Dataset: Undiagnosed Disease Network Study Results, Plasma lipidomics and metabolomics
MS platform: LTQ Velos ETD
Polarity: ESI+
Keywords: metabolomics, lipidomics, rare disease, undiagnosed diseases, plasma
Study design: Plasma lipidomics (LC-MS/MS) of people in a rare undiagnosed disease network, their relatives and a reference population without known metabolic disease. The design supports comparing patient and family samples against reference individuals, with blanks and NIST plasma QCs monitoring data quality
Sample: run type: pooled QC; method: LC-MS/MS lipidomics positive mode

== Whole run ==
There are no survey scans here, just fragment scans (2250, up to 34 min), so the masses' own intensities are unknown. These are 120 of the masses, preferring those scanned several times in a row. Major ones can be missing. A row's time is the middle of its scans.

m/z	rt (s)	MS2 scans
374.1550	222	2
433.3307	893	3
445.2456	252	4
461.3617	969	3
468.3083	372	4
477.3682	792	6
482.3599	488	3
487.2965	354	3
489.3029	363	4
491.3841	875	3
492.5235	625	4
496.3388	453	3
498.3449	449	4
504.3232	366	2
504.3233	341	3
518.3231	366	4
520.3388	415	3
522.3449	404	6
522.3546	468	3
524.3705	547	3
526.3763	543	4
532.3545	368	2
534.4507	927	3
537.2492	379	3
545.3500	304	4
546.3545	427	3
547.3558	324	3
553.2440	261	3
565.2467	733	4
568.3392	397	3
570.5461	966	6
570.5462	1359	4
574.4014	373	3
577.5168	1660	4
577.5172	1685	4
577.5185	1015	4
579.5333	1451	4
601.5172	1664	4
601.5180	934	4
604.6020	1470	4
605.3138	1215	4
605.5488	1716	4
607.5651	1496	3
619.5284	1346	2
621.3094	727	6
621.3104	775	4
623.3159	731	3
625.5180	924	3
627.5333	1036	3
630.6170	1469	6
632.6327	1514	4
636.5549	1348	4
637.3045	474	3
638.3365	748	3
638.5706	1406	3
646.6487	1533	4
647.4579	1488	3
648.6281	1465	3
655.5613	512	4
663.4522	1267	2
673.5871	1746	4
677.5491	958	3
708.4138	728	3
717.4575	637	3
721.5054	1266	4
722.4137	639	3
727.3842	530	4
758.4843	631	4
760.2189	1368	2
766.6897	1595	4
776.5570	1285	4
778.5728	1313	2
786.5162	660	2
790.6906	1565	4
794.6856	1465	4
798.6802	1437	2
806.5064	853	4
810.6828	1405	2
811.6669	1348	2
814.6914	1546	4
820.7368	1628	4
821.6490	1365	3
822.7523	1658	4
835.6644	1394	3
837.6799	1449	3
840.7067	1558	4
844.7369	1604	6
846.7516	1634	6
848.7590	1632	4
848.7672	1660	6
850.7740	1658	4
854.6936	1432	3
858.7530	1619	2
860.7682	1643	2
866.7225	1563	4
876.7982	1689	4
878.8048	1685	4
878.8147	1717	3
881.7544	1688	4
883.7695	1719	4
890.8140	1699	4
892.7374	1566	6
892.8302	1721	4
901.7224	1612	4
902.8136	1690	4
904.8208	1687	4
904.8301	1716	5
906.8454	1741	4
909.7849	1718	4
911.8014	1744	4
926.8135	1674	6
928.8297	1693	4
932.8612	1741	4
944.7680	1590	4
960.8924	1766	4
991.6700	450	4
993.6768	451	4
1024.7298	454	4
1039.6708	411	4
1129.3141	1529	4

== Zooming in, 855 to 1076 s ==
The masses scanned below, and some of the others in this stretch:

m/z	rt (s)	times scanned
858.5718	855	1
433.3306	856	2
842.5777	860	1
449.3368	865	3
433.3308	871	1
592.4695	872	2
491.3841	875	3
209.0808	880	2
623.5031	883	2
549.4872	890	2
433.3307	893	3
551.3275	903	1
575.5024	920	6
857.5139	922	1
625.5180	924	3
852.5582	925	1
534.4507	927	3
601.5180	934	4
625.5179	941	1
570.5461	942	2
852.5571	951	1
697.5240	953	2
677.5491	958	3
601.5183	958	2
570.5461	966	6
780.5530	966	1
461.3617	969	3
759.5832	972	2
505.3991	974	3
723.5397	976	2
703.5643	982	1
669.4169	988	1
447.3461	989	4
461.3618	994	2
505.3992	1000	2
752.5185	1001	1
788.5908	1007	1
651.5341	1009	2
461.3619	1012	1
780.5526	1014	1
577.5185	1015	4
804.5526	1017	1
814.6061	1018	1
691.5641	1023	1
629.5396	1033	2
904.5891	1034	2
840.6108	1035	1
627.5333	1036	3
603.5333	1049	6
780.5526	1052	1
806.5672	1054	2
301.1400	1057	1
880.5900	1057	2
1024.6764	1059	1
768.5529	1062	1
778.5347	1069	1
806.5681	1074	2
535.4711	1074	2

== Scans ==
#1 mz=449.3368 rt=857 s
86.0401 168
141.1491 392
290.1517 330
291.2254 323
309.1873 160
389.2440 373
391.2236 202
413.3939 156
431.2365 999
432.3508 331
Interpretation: Tentative composition C26H45N2O4+. This scan alone may not settle the call. Some main peaks are unassigned, so the spectrum may be mixed.

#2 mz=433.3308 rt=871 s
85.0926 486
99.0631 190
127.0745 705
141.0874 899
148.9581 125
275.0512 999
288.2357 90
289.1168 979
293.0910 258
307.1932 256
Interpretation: Tentative composition C27H45O4+. This scan alone may not settle the call. Some main peaks are unassigned, so the spectrum may be mixed.

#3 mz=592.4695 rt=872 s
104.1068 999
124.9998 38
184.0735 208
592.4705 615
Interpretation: Lipid LPC O-24:1 (C32H66NO6P, [M+H]+); chains and positions are not fixed.
Peak assignments: m/z 104.1068 C5H14NO+; m/z 184.0735 C5H15NO4P+; m/z 592.4705 C32H67NO6P+ (precursor)

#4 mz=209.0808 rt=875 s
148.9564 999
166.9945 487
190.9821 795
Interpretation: Tentative composition C11H13O4+. This scan alone may not settle the call. Some main peaks are unassigned, so the spectrum may be mixed.

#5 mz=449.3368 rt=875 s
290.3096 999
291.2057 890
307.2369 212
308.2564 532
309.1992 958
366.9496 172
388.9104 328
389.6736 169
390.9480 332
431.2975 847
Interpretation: Tentative composition C26H45N2O4+. This scan alone may not settle the call. Some main peaks are unassigned, so the spectrum may be mixed.

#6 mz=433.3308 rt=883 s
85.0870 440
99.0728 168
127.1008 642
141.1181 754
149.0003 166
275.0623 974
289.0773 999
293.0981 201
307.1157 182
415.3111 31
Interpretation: Tentative composition C27H45O4+. This scan alone may not settle the call. Some main peaks are unassigned, so the spectrum may be mixed.

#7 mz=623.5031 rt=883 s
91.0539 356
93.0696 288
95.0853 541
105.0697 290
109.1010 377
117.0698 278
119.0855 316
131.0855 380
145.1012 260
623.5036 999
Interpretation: Ion C41H67O4+, likely [M+H-H2O]+ of C41H68O5; structure open.
Peak assignments: m/z 91.0539 C7H7+; m/z 93.0696 C7H9+; m/z 95.0853 C7H11+; m/z 105.0697 C8H9+; m/z 109.1010 C8H13+; m/z 117.0698 C9H9+; m/z 119.0855 C9H11+; m/z 131.0855 C10H11+; m/z 145.1012 C11H13+; m/z 623.5036 C41H67O4+ (precursor)

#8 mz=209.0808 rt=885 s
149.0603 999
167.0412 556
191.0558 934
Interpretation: Tentative composition C11H13O4+. Some main peaks are unassigned, so the spectrum may be mixed.

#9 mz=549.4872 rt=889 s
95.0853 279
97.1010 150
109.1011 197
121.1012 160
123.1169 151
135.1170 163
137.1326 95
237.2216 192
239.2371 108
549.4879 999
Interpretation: Ion C35H65O4+, likely [M+H-H2O]+ of C35H66O5; structure open. Likely class: Glycerolipids.
Peak assignments: m/z 95.0853 C7H11+; m/z 97.1010 C7H13+; m/z 109.1011 C8H13+; m/z 121.1012 C9H13+; m/z 123.1169 C9H15+; m/z 135.1170 C10H15+; m/z 137.1326 C10H17+; m/z 237.2216 C16H29O+; m/z 239.2371 C16H31O+; m/z 549.4879 C35H65O4+ (precursor)

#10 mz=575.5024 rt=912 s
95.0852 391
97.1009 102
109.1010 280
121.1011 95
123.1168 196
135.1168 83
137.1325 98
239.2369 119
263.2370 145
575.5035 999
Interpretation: Ion formula C37H67O4+; adduct and structure open.
Peak assignments: m/z 95.0852 C7H11+; m/z 97.1009 C7H13+; m/z 109.1010 C8H13+; m/z 121.1011 C9H13+; m/z 123.1168 C9H15+; m/z 135.1168 C10H15+; m/z 137.1325 C10H17+; m/z 239.2369 C16H31O+; m/z 263.2370 C18H31O+; m/z 575.5035 C37H67O4+ (precursor)

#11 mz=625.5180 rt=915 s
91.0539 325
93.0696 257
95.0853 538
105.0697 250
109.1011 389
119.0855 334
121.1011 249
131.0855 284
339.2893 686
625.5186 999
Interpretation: Ion C41H69O4+, likely [M+H-H2O]+ of C41H70O5; structure open.
Peak assignments: m/z 91.0539 C7H7+; m/z 93.0696 C7H9+; m/z 95.0853 C7H11+; m/z 105.0697 C8H9+; m/z 109.1011 C8H13+; m/z 119.0855 C9H11+; m/z 121.1011 C9H13+; m/z 131.0855 C10H11+; m/z 339.2893 C21H39O3+; m/z 625.5186 C41H69O4+ (precursor)

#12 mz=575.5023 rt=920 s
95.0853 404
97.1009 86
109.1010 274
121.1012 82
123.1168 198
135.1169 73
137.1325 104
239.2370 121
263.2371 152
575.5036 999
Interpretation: Ion formula C37H67O4+; adduct and structure open.
Peak assignments: m/z 95.0853 C7H11+; m/z 97.1009 C7H13+; m/z 109.1010 C8H13+; m/z 121.1012 C9H13+; m/z 123.1168 C9H15+; m/z 135.1169 C10H15+; m/z 137.1325 C10H17+; m/z 239.2370 C16H31O+; m/z 263.2371 C18H31O+; m/z 575.5036 C37H67O4+ (precursor)

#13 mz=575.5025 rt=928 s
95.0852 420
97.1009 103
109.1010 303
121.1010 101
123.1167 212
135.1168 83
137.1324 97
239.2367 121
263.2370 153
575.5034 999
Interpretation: Ion formula C37H67O4+; adduct and structure open.
Peak assignments: m/z 95.0852 C7H11+; m/z 97.1009 C7H13+; m/z 109.1010 C8H13+; m/z 121.1010 C9H13+; m/z 123.1167 C9H15+; m/z 135.1168 C10H15+; m/z 137.1324 C10H17+; m/z 239.2367 C16H31O+; m/z 263.2370 C18H31O+; m/z 575.5034 C37H67O4+ (precursor)

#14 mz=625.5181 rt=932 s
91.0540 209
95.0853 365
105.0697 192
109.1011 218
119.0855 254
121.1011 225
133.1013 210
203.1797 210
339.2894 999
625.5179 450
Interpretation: Ion C41H69O4+, likely [M+H-H2O]+ of C41H70O5; structure open.
Peak assignments: m/z 91.0540 C7H7+; m/z 95.0853 C7H11+; m/z 105.0697 C8H9+; m/z 109.1011 C8H13+; m/z 119.0855 C9H11+; m/z 121.1011 C9H13+; m/z 133.1013 C10H13+; m/z 203.1797 C15H23+; m/z 339.2894 C21H39O3+; m/z 625.5179 C41H69O4+ (precursor)

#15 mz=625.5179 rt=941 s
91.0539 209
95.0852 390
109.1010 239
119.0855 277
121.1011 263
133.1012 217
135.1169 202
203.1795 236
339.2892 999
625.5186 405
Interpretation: Ion C41H69O4+, likely [M+H-H2O]+ of C41H70O5; structure open.
Peak assignments: m/z 91.0539 C7H7+; m/z 95.0852 C7H11+; m/z 109.1010 C8H13+; m/z 119.0855 C9H11+; m/z 121.1011 C9H13+; m/z 133.1012 C10H13+; m/z 135.1169 C10H15+; m/z 203.1795 C15H23+; m/z 339.2892 C21H39O3+; m/z 625.5186 C41H69O4+ (precursor)

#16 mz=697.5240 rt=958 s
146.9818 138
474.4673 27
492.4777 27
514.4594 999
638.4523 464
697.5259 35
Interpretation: Lipid SM 32:1;O2 (C37H75N2O6P, [M+Na]+); chains and positions are not fixed.
Peak assignments: m/z 146.9818 C2H5NaO4P+; m/z 638.4523 C34H66NNaO6P+ loss of C3H9N; m/z 697.5259 C37H75N2NaO6P+ (precursor)

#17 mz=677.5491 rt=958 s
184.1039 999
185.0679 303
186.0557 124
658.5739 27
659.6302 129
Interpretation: Tentative composition C37H76N2O6P+. What was isolated is the M+2 isotope of that ion.

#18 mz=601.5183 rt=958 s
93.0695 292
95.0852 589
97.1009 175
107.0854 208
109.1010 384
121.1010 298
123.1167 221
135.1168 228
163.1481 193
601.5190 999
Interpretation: Ion C39H69O4+, likely [M+H-H2O]+ of C39H70O5; structure open.
Peak assignments: m/z 93.0695 C7H9+; m/z 95.0852 C7H11+; m/z 97.1009 C7H13+; m/z 107.0854 C8H11+; m/z 109.1010 C8H13+; m/z 121.1010 C9H13+; m/z 123.1167 C9H15+; m/z 135.1168 C10H15+; m/z 163.1481 C12H19+; m/z 601.5190 C39H69O4+ (precursor)

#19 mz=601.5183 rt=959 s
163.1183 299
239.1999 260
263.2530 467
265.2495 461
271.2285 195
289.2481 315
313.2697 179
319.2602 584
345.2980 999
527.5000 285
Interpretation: Ion formula C39H69O4+; adduct and structure open. This scan alone may not settle the call.

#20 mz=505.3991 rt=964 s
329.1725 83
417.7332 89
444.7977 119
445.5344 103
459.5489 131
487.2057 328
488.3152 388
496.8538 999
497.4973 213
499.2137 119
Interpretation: Tentative composition C30H53N2O4+. This scan alone may not settle the call. Some main peaks are unassigned, so the spectrum may be mixed.

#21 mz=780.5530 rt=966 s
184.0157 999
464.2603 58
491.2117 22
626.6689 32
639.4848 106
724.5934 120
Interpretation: A weak lead: PC 36:5, C44H79NO8P, [M]+. This scan alone may not settle the call.
Peak assignments: m/z 184.0157 C7H7NO3P+

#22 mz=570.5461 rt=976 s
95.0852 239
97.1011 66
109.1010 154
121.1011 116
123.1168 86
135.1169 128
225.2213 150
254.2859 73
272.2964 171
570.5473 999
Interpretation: Fragments with one fitting formula: 135.1169 C10H15+, 123.1168 C9H15+, 121.1011 C9H13+, 109.1010 C8H13+, 97.1011 C7H13+, 95.0852 C7H11+.

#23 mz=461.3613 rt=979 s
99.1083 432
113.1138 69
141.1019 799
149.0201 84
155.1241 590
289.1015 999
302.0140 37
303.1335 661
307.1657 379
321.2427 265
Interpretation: Ion formula C29H49O4+; adduct and structure open. This scan alone may not settle the call. Some main peaks are unassigned, so the spectrum may be mixed.

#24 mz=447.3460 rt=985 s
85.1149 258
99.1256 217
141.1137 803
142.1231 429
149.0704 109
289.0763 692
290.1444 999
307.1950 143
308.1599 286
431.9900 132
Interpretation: Tentative composition C28H47O4+. This scan alone may not settle the call. Some main peaks are unassigned, so the spectrum may be mixed.

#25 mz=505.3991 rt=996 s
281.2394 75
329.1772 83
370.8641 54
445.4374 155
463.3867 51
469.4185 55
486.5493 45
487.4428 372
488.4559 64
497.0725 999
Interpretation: Tentative composition C30H53N2O4+. This scan alone may not settle the call. Some main peaks are unassigned, so the spectrum may be mixed.

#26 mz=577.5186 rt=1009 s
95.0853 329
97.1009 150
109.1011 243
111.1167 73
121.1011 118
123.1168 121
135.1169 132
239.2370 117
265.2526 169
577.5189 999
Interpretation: Ion formula C37H69O4+; adduct and structure open. Likely class: Glycerolipids.
Peak assignments: m/z 95.0853 C7H11+; m/z 97.1009 C7H13+; m/z 109.1011 C8H13+; m/z 111.1167 C8H15+; m/z 121.1011 C9H13+; m/z 123.1168 C9H15+; m/z 135.1169 C10H15+; m/z 239.2370 C16H31O+; m/z 265.2526 C18H33O+; m/z 577.5189 C37H69O4+ (precursor)

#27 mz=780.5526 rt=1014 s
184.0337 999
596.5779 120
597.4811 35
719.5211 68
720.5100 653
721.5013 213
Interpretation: Tentative composition C44H79NO8P+.

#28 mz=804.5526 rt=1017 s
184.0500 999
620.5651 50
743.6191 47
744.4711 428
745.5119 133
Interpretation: Tentative composition C46H79NO8P+. This scan alone may not settle the call.
Peak assignments: m/z 744.4711 C43H69O8P+•

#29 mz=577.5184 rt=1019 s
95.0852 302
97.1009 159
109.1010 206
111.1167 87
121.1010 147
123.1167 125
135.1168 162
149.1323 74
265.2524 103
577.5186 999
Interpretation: Ion formula C37H69O4+; adduct and structure open.
Peak assignments: m/z 95.0852 C7H11+; m/z 97.1009 C7H13+; m/z 109.1010 C8H13+; m/z 111.1167 C8H15+; m/z 121.1010 C9H13+; m/z 123.1167 C9H15+; m/z 135.1168 C10H15+; m/z 149.1323 C11H17+; m/z 265.2524 C18H33O+; m/z 577.5186 C37H69O4+ (precursor)

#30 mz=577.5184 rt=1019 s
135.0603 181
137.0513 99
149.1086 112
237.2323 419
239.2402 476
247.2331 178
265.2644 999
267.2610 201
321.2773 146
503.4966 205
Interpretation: Ion formula C37H69O4+; adduct and structure open. This scan alone may not settle the call.

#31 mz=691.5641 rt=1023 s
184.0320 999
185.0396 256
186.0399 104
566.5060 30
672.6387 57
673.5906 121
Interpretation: Reads as inorganic or metal-containing ion. This scan alone may not settle the call.

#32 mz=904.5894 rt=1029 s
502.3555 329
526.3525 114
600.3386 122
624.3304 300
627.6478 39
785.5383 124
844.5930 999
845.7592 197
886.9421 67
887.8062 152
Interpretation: Tentative composition C47H87NO13P+.

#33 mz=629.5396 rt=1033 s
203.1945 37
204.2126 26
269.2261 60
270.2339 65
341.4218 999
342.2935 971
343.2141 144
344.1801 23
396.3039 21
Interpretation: Tentative composition C41H71O4+. What was isolated is the M+2 isotope of that ion.

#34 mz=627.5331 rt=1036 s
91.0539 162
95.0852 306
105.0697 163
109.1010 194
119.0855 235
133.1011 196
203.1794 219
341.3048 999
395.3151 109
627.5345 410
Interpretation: Tentative composition C41H71O4+.
Peak assignments: m/z 91.0539 C7H7+; m/z 95.0852 C7H11+; m/z 105.0697 C8H9+; m/z 109.1010 C8H13+; m/z 119.0855 C9H11+; m/z 133.1011 C10H13+; m/z 203.1794 C15H23+; m/z 341.3048 C21H41O3+; m/z 395.3151 C24H43O4+; m/z 627.5345 C41H71O4+ (precursor)

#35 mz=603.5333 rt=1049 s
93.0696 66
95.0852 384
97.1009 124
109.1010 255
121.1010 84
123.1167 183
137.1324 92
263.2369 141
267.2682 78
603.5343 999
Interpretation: Ion C39H71O4+, likely [M+H-H2O]+ of C39H72O5; structure open.
Peak assignments: m/z 93.0696 C7H9+; m/z 95.0852 C7H11+; m/z 97.1009 C7H13+; m/z 109.1010 C8H13+; m/z 121.1010 C9H13+; m/z 123.1167 C9H15+; m/z 137.1324 C10H17+; m/z 263.2369 C18H31O+; m/z 267.2682 C18H35O+; m/z 603.5343 C39H71O4+ (precursor)

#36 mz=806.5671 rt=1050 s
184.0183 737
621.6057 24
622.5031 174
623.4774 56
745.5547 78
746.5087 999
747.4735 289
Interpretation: Tentative composition C46H81NO8P+. This scan alone may not settle the call.

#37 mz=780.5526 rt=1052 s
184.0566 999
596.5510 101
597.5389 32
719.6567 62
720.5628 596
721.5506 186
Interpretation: Tentative composition C44H79NO8P+. This scan alone may not settle the call.

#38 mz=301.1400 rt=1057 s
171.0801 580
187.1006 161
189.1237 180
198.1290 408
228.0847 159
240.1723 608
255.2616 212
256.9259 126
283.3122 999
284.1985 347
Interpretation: Ion formula C16H22NaO4+; adduct and structure open. This ion alone may not settle the call.

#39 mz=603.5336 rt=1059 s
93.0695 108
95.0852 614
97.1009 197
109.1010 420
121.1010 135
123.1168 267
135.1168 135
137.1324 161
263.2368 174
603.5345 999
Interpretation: Ion C39H71O4+, likely [M+H-H2O]+ of C39H72O5; structure open. Likely class: Glycerolipids.
Peak assignments: m/z 93.0695 C7H9+; m/z 95.0852 C7H11+; m/z 97.1009 C7H13+; m/z 109.1010 C8H13+; m/z 121.1010 C9H13+; m/z 123.1168 C9H15+; m/z 135.1168 C10H15+; m/z 137.1324 C10H17+; m/z 263.2368 C18H31O+; m/z 603.5345 C39H71O4+ (precursor)

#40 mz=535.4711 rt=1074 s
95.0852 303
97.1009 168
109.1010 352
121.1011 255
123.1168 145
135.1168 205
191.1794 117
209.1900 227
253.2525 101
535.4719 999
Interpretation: Ion formula C34H63O4+; adduct and structure open.
Peak assignments: m/z 95.0852 C7H11+; m/z 97.1009 C7H13+; m/z 109.1010 C8H13+; m/z 121.1011 C9H13+; m/z 123.1168 C9H15+; m/z 135.1168 C10H15+; m/z 191.1794 C14H23+; m/z 209.1900 C14H25O+; m/z 253.2525 C17H33O+; m/z 535.4719 C34H63O4+ (precursor)

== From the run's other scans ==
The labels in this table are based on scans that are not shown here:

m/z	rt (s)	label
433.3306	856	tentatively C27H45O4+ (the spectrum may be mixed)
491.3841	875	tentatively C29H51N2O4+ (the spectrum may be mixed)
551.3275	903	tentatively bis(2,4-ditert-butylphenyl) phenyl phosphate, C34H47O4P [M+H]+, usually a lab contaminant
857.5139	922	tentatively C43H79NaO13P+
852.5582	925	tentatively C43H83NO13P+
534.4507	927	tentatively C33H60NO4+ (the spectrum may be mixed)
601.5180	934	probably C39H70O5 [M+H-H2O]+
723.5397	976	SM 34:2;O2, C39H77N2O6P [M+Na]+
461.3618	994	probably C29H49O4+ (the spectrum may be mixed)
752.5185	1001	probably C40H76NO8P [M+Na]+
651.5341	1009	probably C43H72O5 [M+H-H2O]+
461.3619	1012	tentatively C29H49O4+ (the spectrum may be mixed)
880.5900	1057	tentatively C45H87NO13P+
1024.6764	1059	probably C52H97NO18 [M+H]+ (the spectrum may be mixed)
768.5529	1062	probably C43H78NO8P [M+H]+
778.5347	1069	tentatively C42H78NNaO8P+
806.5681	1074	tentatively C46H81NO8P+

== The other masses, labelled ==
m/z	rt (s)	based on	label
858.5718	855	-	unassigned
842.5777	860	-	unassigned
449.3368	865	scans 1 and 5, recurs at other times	tentatively C26H45N2O4+ (the spectrum may be mixed) (perhaps background, or a peak's tail)
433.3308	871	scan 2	tentatively C27H45O4+ (the spectrum may be mixed)
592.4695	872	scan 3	LPC O-24:1, C32H66NO6P [M+H]+
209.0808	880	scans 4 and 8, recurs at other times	tentatively C11H13O4+ (the spectrum may be mixed) (perhaps background, or a peak's tail)
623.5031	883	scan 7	probably C41H68O5 [M+H-H2O]+
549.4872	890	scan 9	probably C35H66O5 [M+H-H2O]+
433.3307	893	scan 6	tentatively C27H45O4+ (the spectrum may be mixed)
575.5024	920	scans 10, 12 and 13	C37H67O4+
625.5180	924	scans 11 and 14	probably C41H70O5 [M+H-H2O]+
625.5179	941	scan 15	probably C41H70O5 [M+H-H2O]+
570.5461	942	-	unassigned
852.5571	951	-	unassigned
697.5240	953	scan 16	SM 32:1;O2, C37H75N2O6P [M+Na]+
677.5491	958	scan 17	perhaps an isotope peak of C37H76N2O6P+
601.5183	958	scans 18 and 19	probably C39H70O5 [M+H-H2O]+
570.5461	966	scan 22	unassigned
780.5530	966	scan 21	tentatively PC 36:5, C44H79NO8P [M]+
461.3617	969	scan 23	probably C29H49O4+ (the spectrum may be mixed)
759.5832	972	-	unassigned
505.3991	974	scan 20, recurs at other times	tentatively C30H53N2O4+ (the spectrum may be mixed) (perhaps background, or a peak's tail)
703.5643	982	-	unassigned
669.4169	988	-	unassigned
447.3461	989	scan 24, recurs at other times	tentatively C28H47O4+ (the spectrum may be mixed) (perhaps background, or a peak's tail)
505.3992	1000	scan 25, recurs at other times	tentatively C30H53N2O4+ (the spectrum may be mixed) (perhaps background, or a peak's tail)
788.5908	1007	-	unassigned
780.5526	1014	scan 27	tentatively C44H79NO8P+
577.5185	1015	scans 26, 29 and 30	C37H69O4+
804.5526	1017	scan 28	tentatively C46H79NO8P+
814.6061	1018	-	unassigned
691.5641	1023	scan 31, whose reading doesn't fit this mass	unassigned
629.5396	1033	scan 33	perhaps an isotope peak of C41H71O4+
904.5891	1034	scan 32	tentatively C47H87NO13P+
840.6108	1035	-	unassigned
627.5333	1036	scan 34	tentatively C41H71O4+
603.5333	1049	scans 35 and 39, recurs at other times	probably C39H72O5 [M+H-H2O]+ (perhaps background, or a peak's tail)
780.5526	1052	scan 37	tentatively C44H79NO8P+
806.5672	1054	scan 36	tentatively C46H81NO8P+
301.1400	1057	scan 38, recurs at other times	probably C16H22NaO4+ (perhaps background, or a peak's tail)
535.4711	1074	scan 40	C34H63O4+